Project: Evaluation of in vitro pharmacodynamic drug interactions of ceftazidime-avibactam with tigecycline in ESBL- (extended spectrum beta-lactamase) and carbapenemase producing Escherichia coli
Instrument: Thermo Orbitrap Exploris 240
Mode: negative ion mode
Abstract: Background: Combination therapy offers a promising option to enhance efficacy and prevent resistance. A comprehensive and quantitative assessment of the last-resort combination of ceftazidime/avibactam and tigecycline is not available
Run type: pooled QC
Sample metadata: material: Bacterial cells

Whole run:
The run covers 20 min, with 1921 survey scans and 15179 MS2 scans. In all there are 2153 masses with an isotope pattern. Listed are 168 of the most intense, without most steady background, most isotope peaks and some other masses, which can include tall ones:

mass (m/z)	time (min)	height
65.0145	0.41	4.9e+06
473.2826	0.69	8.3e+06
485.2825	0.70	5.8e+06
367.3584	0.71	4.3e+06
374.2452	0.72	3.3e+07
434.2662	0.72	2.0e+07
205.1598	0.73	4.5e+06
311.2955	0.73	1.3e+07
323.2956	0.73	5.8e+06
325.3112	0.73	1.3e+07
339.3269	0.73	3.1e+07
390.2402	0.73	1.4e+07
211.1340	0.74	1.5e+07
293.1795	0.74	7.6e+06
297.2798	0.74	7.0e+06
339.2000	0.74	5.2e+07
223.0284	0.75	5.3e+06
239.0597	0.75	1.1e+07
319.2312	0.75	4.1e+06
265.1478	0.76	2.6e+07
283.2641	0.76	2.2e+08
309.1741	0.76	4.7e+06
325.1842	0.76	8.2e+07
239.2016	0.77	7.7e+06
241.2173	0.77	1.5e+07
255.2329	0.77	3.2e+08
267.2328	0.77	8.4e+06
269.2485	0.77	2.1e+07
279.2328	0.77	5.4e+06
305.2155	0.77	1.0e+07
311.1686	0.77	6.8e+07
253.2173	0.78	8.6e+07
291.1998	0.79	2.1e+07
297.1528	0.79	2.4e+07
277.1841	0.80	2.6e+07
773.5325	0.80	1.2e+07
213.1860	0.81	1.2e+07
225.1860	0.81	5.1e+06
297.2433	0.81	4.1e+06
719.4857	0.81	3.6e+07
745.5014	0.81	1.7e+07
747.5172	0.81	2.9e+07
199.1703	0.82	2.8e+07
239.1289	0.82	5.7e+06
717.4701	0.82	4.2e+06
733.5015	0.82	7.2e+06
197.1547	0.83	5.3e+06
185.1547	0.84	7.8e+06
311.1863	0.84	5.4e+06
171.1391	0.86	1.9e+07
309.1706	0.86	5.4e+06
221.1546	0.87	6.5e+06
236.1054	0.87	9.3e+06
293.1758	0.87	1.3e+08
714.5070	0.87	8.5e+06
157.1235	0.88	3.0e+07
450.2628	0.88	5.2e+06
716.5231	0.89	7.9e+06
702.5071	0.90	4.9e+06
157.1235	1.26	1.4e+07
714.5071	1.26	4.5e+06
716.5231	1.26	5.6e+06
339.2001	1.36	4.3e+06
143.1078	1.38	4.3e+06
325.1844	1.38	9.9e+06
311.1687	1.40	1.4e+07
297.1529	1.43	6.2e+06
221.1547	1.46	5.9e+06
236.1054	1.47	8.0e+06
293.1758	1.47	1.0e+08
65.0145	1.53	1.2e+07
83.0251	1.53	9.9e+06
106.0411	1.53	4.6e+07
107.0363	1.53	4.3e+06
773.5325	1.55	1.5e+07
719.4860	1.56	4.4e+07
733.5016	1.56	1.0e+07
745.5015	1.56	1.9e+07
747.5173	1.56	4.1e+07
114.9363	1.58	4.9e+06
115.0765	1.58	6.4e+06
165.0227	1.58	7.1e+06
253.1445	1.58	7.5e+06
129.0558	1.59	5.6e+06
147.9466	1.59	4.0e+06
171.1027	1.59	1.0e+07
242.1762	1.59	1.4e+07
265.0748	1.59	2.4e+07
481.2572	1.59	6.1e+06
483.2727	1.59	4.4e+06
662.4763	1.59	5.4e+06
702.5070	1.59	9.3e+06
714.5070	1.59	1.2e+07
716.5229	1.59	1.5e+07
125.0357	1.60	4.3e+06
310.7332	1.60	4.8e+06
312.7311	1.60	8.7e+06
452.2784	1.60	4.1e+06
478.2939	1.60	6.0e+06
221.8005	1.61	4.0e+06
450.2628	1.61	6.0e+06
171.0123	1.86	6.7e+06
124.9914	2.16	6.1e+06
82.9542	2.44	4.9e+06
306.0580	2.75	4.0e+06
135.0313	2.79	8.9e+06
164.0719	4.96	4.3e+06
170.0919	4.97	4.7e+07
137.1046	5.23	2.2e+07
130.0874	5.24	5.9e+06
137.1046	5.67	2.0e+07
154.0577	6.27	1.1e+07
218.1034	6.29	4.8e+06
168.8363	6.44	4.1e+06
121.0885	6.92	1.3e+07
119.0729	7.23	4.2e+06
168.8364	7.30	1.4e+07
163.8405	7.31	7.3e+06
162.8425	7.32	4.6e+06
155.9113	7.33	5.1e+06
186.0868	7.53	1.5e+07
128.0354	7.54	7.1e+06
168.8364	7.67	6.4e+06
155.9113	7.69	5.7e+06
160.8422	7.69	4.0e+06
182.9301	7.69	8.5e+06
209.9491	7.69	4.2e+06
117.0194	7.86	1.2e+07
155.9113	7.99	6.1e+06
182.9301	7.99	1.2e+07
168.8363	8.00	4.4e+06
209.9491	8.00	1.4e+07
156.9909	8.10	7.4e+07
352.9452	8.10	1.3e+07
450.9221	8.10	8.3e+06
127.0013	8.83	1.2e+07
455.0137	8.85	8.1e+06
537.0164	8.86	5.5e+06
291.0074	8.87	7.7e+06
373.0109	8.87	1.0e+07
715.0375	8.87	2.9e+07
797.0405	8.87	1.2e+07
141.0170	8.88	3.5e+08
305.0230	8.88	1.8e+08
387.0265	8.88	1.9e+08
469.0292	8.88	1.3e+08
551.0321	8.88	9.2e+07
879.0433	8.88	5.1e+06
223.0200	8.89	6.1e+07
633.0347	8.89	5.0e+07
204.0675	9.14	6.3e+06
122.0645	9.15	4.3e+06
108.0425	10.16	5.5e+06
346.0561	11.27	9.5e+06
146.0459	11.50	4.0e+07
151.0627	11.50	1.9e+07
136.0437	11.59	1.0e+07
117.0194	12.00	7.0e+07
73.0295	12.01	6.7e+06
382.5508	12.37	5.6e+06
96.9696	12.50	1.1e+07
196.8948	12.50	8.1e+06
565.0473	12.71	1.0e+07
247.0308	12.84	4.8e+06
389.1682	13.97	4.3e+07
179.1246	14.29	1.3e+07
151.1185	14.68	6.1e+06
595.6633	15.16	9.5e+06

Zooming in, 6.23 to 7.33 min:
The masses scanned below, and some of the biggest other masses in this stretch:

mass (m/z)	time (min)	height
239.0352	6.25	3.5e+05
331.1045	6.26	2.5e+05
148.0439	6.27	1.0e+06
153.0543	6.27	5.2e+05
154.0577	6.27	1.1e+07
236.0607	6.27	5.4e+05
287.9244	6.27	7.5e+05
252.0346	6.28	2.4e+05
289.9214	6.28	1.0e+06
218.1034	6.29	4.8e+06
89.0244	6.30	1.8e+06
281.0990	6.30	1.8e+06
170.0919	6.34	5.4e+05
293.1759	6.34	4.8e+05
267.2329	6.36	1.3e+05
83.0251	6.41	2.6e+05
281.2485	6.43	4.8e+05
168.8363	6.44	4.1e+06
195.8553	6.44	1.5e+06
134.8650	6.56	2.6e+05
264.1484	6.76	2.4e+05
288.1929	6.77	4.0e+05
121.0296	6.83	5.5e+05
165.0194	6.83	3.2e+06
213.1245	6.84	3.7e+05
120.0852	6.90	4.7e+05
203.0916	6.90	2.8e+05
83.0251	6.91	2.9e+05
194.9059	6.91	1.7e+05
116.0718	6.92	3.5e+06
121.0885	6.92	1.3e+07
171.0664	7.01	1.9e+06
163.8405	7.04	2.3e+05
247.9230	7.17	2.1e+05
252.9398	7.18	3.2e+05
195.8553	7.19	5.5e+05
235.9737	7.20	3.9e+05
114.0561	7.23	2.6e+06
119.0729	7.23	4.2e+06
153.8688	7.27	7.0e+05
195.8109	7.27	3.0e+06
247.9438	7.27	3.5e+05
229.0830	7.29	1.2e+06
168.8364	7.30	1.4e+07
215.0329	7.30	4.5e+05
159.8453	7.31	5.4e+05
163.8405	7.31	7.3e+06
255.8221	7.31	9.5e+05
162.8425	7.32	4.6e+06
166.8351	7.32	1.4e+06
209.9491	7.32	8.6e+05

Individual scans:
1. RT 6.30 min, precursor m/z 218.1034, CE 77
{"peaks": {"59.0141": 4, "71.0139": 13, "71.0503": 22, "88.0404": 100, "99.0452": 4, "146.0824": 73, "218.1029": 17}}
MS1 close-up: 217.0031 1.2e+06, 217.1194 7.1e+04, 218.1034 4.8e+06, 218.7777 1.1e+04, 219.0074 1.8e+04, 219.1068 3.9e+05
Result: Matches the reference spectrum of pantothenic acid. Formula C9H17NO5, ion [M-H]-, structure CC(C)(CO)C(O)C(=O)NCCC(=O)O.
Peak formulas, by exact mass: 59.0141: C2H3O2- acetate or sugar cross-ring ion | 71.0139: C3H3O2- | 71.0503: C4H7O- (piece *C(C)(C)CO) | 88.0404: C3H6NO2- | 99.0452: C5H7O2- | 146.0824: C6H12NO3- (piece *NC(=O)C(O)C(C)(C)CO) | 218.1029: C9H16NO5- precursor

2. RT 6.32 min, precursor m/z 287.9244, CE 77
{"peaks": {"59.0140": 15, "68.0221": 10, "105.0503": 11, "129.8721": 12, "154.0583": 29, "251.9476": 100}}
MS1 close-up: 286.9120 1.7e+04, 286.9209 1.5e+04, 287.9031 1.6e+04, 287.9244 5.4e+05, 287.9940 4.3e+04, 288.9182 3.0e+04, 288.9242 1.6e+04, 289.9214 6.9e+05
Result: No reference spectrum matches. No formula scored well. Losses from the precursor: HCl to 251.9476.

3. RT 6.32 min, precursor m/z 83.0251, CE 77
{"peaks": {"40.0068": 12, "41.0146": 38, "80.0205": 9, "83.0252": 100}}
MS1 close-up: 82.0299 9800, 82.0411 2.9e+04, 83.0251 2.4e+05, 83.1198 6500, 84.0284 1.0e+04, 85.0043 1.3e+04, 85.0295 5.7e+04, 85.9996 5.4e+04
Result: Composition C3H3N2O-; not identified further.
Structure candidates for C3H4N2O [M-H]-, most likely first: 1,3-Dihydroimidazol-2-one, O=c1[nH]cc[nH]1 (0.28) | Cyanoacetamide, N#CCC(N)=O (0.05) | 4H-1,3-oxazol-5-imine, N=C1CN=CO1 (0.05) | something else (0.62)

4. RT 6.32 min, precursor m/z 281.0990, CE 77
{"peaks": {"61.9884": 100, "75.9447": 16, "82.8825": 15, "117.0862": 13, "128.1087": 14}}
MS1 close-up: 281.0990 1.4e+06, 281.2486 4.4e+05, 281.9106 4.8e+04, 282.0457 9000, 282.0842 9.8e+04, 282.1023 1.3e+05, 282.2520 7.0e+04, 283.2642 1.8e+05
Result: Comes out with scan 1, and together they fit one molecule, C9H17NO5, as [M-H]- there and [M+NO3]- here. The ion is then C9H17N2O8-.
Peak formulas, by exact mass: 128.1087: C7H14NO-

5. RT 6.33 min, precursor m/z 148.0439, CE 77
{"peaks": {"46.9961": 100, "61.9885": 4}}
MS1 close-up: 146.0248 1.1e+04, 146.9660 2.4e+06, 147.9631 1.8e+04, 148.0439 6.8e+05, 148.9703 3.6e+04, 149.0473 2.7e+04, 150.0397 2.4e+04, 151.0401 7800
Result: Tentatively Methionine, CSCCC(N)C(=O)O (C5H11NO2S, [M-H]-). A better scan would help confirm this.
Peak formulas, by exact mass: 46.9961: CH3S-
Structure candidates for C5H11NO2S [M-H]-, most likely first: Methionine, CSCCC(N)C(=O)O (0.67) | something else (0.33)

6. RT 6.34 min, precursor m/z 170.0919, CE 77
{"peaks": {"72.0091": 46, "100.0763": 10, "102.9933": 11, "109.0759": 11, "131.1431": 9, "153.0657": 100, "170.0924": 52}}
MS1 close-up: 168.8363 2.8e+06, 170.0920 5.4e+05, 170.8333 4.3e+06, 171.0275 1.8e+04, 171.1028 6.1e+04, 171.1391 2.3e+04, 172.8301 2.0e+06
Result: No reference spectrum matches. No formula scored well. Losses from the precursor: NH3 to 153.0657.

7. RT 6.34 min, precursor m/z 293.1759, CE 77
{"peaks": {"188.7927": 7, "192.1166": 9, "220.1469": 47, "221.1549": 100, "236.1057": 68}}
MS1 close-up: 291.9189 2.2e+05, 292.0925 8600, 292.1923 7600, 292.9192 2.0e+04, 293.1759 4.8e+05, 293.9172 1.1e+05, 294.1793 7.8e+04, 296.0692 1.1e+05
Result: Level 4: C17H25O4-.
Peak formulas, by exact mass: 220.1469: C14H20O2-• | 221.1549: C14H21O2- | 236.1057: C13H16O4-•

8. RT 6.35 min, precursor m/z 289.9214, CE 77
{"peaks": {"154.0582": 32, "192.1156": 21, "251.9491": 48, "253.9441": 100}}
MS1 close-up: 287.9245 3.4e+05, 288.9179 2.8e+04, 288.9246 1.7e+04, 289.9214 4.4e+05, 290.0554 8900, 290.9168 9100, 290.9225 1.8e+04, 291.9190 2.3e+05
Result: Likely inorganic or metal-containing ion.

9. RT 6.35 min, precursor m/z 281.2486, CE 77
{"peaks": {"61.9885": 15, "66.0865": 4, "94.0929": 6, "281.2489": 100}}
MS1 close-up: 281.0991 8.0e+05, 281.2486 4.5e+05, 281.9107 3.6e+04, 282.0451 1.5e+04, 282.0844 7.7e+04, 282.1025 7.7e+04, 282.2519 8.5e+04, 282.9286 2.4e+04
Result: Composition C18H33O2-; not identified further. The spectrum may be mixed.

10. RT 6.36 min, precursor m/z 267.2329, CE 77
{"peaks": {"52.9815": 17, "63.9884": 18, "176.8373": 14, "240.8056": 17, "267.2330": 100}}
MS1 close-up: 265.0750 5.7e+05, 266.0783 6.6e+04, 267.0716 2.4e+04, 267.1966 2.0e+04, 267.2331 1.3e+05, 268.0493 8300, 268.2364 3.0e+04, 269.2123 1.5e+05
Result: Tentative composition C17H31O2-.

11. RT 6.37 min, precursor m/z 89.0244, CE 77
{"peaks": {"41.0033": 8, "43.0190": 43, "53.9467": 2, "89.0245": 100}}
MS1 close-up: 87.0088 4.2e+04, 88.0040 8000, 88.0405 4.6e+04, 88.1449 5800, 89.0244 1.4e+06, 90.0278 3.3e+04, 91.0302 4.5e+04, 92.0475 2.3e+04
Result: Composition C3H5O3-; not identified further.
Peak formulas, by exact mass: 41.0033: C2HO- | 43.0190: C2H3O- | 89.0245: C3H5O3- precursor

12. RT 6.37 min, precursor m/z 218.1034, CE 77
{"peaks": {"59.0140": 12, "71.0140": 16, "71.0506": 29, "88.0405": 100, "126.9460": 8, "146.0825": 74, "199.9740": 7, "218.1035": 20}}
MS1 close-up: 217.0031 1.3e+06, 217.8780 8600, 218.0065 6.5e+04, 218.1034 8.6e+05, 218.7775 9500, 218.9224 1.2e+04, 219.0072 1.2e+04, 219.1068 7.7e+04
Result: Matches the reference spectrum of pantothenic acid. Formula C9H17NO5, ion [M-H]-, structure O=C(NCCC(=O)O)C(O)C(C)(C)CO. (Organic oxygen compounds > Organooxygen compounds).
Peak formulas, by exact mass: 59.0140: C2H3O2- acetate or sugar cross-ring ion | 71.0140: C3H3O2- | 71.0506: C4H7O- (piece *C(C)(C)CO) | 88.0405: C3H6NO2- | 146.0825: C6H12NO3- (piece *NC(=O)C(O)C(C)(C)CO) | 218.1035: C9H16NO5- precursor

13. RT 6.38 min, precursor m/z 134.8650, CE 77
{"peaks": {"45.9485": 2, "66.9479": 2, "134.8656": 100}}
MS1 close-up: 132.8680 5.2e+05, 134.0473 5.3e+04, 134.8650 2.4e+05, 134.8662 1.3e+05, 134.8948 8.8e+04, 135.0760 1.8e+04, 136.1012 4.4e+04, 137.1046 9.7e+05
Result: Likely inorganic or metal-containing ion. A better scan would help confirm this. The spectrum may be mixed.

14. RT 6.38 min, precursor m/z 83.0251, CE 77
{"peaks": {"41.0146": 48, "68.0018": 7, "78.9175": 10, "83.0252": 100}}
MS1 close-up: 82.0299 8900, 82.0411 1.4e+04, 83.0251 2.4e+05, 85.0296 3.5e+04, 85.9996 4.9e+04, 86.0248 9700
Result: Likely formula C3H4N2O ([M-H]-, ion C3H3N2O-).
Peak formulas, by exact mass: 68.0018: C2N2O-• | 83.0252: C3H3N2O- precursor
Structure candidates for C3H4N2O [M-H]-, most likely first: N-cyanoacetamide, CC(=O)NC#N (0.11) | something else (0.89)

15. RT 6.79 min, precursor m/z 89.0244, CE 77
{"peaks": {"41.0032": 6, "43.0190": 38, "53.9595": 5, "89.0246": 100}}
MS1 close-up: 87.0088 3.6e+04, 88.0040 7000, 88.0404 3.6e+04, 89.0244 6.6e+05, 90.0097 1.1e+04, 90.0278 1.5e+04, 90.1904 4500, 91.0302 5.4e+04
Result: Composition C3H5O3-; not identified further. Likely class: Hydroxy acids and derivatives.
Peak formulas, by exact mass: 41.0032: C2HO- | 43.0190: C2H3O- | 89.0246: C3H5O3- precursor

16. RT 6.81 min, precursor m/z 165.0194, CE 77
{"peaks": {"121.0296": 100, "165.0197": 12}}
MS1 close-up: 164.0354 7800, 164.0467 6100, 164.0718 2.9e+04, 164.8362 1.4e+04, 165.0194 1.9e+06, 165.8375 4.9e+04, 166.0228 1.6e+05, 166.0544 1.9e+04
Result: Likely formula C8H6O4 ([M-H]-, ion C8H5O4-).
Peak formulas, by exact mass: 121.0296: C7H5O2- | 165.0197: C8H5O4- precursor

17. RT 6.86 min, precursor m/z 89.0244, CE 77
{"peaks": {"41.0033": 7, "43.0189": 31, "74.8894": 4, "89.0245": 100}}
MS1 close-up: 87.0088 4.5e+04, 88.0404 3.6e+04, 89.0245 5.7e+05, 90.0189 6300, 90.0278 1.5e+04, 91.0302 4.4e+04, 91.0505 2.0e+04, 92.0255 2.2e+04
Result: Composition C3H5O3-; not identified further.
Peak formulas, by exact mass: 41.0033: C2HO- | 43.0189: C2H3O- | 89.0245: C3H5O3- precursor

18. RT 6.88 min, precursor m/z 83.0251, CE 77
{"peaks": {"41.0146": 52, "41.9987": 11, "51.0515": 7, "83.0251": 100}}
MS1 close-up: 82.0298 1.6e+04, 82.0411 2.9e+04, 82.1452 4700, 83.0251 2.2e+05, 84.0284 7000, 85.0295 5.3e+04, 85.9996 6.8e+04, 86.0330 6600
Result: Likely formula C3H4N2O ([M-H]-, ion C3H3N2O-).
Peak formulas, by exact mass: 41.9987: CNO- | 83.0251: C3H3N2O- precursor
Structure candidates for C3H4N2O [M-H]-, most likely first: N-cyanoacetamide, CC(=O)NC#N (0.24) | something else (0.76)

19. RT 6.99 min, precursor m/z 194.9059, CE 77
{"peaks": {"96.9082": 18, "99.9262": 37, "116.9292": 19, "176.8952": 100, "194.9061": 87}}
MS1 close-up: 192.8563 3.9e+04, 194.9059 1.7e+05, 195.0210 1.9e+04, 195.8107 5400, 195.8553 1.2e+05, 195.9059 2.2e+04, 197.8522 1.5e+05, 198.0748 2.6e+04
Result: Likely inorganic or metal-containing ion.

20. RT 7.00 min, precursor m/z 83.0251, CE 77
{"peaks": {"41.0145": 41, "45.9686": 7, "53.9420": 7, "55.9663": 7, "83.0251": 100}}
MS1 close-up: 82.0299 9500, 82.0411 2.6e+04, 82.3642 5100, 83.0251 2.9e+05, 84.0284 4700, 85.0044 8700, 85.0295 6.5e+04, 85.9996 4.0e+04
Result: Composition C3H3N2O-; not identified further.
Structure candidates for C3H4N2O [M-H]-, most likely first: 1,3-Dihydroimidazol-2-one, O=c1[nH]cc[nH]1 (0.28) | 4H-1,3-oxazol-5-imine, N=C1CN=CO1 (0.06) | Cyanoacetamide, N#CCC(N)=O (0.05) | something else (0.61)

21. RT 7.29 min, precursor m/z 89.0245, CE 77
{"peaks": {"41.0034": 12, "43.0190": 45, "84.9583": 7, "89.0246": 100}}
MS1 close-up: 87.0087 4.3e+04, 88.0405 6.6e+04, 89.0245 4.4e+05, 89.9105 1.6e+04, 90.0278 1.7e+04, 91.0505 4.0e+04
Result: Composition C3H5O3-; not identified further.
Peak formulas, by exact mass: 41.0034: C2HO- | 43.0190: C2H3O- | 89.0246: C3H5O3- precursor

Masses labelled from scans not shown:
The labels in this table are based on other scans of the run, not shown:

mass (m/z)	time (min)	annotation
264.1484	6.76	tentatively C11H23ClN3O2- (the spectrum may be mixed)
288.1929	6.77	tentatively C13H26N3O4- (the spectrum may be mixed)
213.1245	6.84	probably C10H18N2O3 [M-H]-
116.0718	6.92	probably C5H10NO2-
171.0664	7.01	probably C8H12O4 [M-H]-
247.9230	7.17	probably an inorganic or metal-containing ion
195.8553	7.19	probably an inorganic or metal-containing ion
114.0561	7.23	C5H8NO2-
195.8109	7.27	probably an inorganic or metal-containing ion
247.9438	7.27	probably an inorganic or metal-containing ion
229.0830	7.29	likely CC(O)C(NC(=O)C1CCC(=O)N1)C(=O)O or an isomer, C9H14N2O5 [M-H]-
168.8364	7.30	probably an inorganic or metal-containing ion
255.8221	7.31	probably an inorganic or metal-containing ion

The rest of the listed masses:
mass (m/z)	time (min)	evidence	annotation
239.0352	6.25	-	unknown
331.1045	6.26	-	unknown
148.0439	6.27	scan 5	tentatively Methionine, C5H11NO2S [M-H]-
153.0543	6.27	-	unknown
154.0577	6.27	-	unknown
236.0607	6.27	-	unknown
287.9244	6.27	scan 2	unknown
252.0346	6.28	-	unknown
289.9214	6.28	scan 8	probably an inorganic or metal-containing ion
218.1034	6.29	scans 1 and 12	putatively pantothenic acid, C9H17NO5 [M-H]-
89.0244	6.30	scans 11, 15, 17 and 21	C3H5O3-
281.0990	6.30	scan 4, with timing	probably [M+NO3]- of the molecule that gives 218.1034 (putatively pantothenic acid)
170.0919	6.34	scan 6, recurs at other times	unknown (perhaps background, or a peak's tail)
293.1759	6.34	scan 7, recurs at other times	C17H25O4- (perhaps background, or a peak's tail)
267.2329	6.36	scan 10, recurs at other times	tentatively C17H31O2- (perhaps background, or a peak's tail)
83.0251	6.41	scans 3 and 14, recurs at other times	probably C3H4N2O [M-H]- (perhaps background, or a peak's tail)
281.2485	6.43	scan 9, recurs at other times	probably C18H33O2- (the spectrum may be mixed) (perhaps background, or a peak's tail)
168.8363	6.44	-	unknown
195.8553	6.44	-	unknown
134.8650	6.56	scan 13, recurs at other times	probably an inorganic or metal-containing ion (perhaps background, or a peak's tail)
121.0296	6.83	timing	probably an in-source fragment of the molecule that gives 165.0194 (C8H6O4)
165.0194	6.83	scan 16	probably C8H6O4 [M-H]-
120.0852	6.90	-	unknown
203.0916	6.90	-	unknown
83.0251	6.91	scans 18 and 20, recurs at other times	probably C3H4N2O [M-H]- (perhaps background, or a peak's tail)
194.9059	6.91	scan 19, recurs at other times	probably an inorganic or metal-containing ion (perhaps background, or a peak's tail)
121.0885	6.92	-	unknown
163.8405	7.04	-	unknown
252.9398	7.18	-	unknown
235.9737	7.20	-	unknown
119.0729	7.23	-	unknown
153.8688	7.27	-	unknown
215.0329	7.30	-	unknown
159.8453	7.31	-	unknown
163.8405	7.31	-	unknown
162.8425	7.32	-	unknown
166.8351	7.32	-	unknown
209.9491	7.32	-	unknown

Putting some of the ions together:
- At 6.29 min, 2 masses probably come from one molecule, putatively pantothenic acid (C9H17NO5): 218.1034 [M-H]- and 281.0990 [M+NO3]-.
- At 6.83 min, 2 masses probably come from one molecule, C8H6O4: 165.0194 [M-H]- and 121.0296 fragment.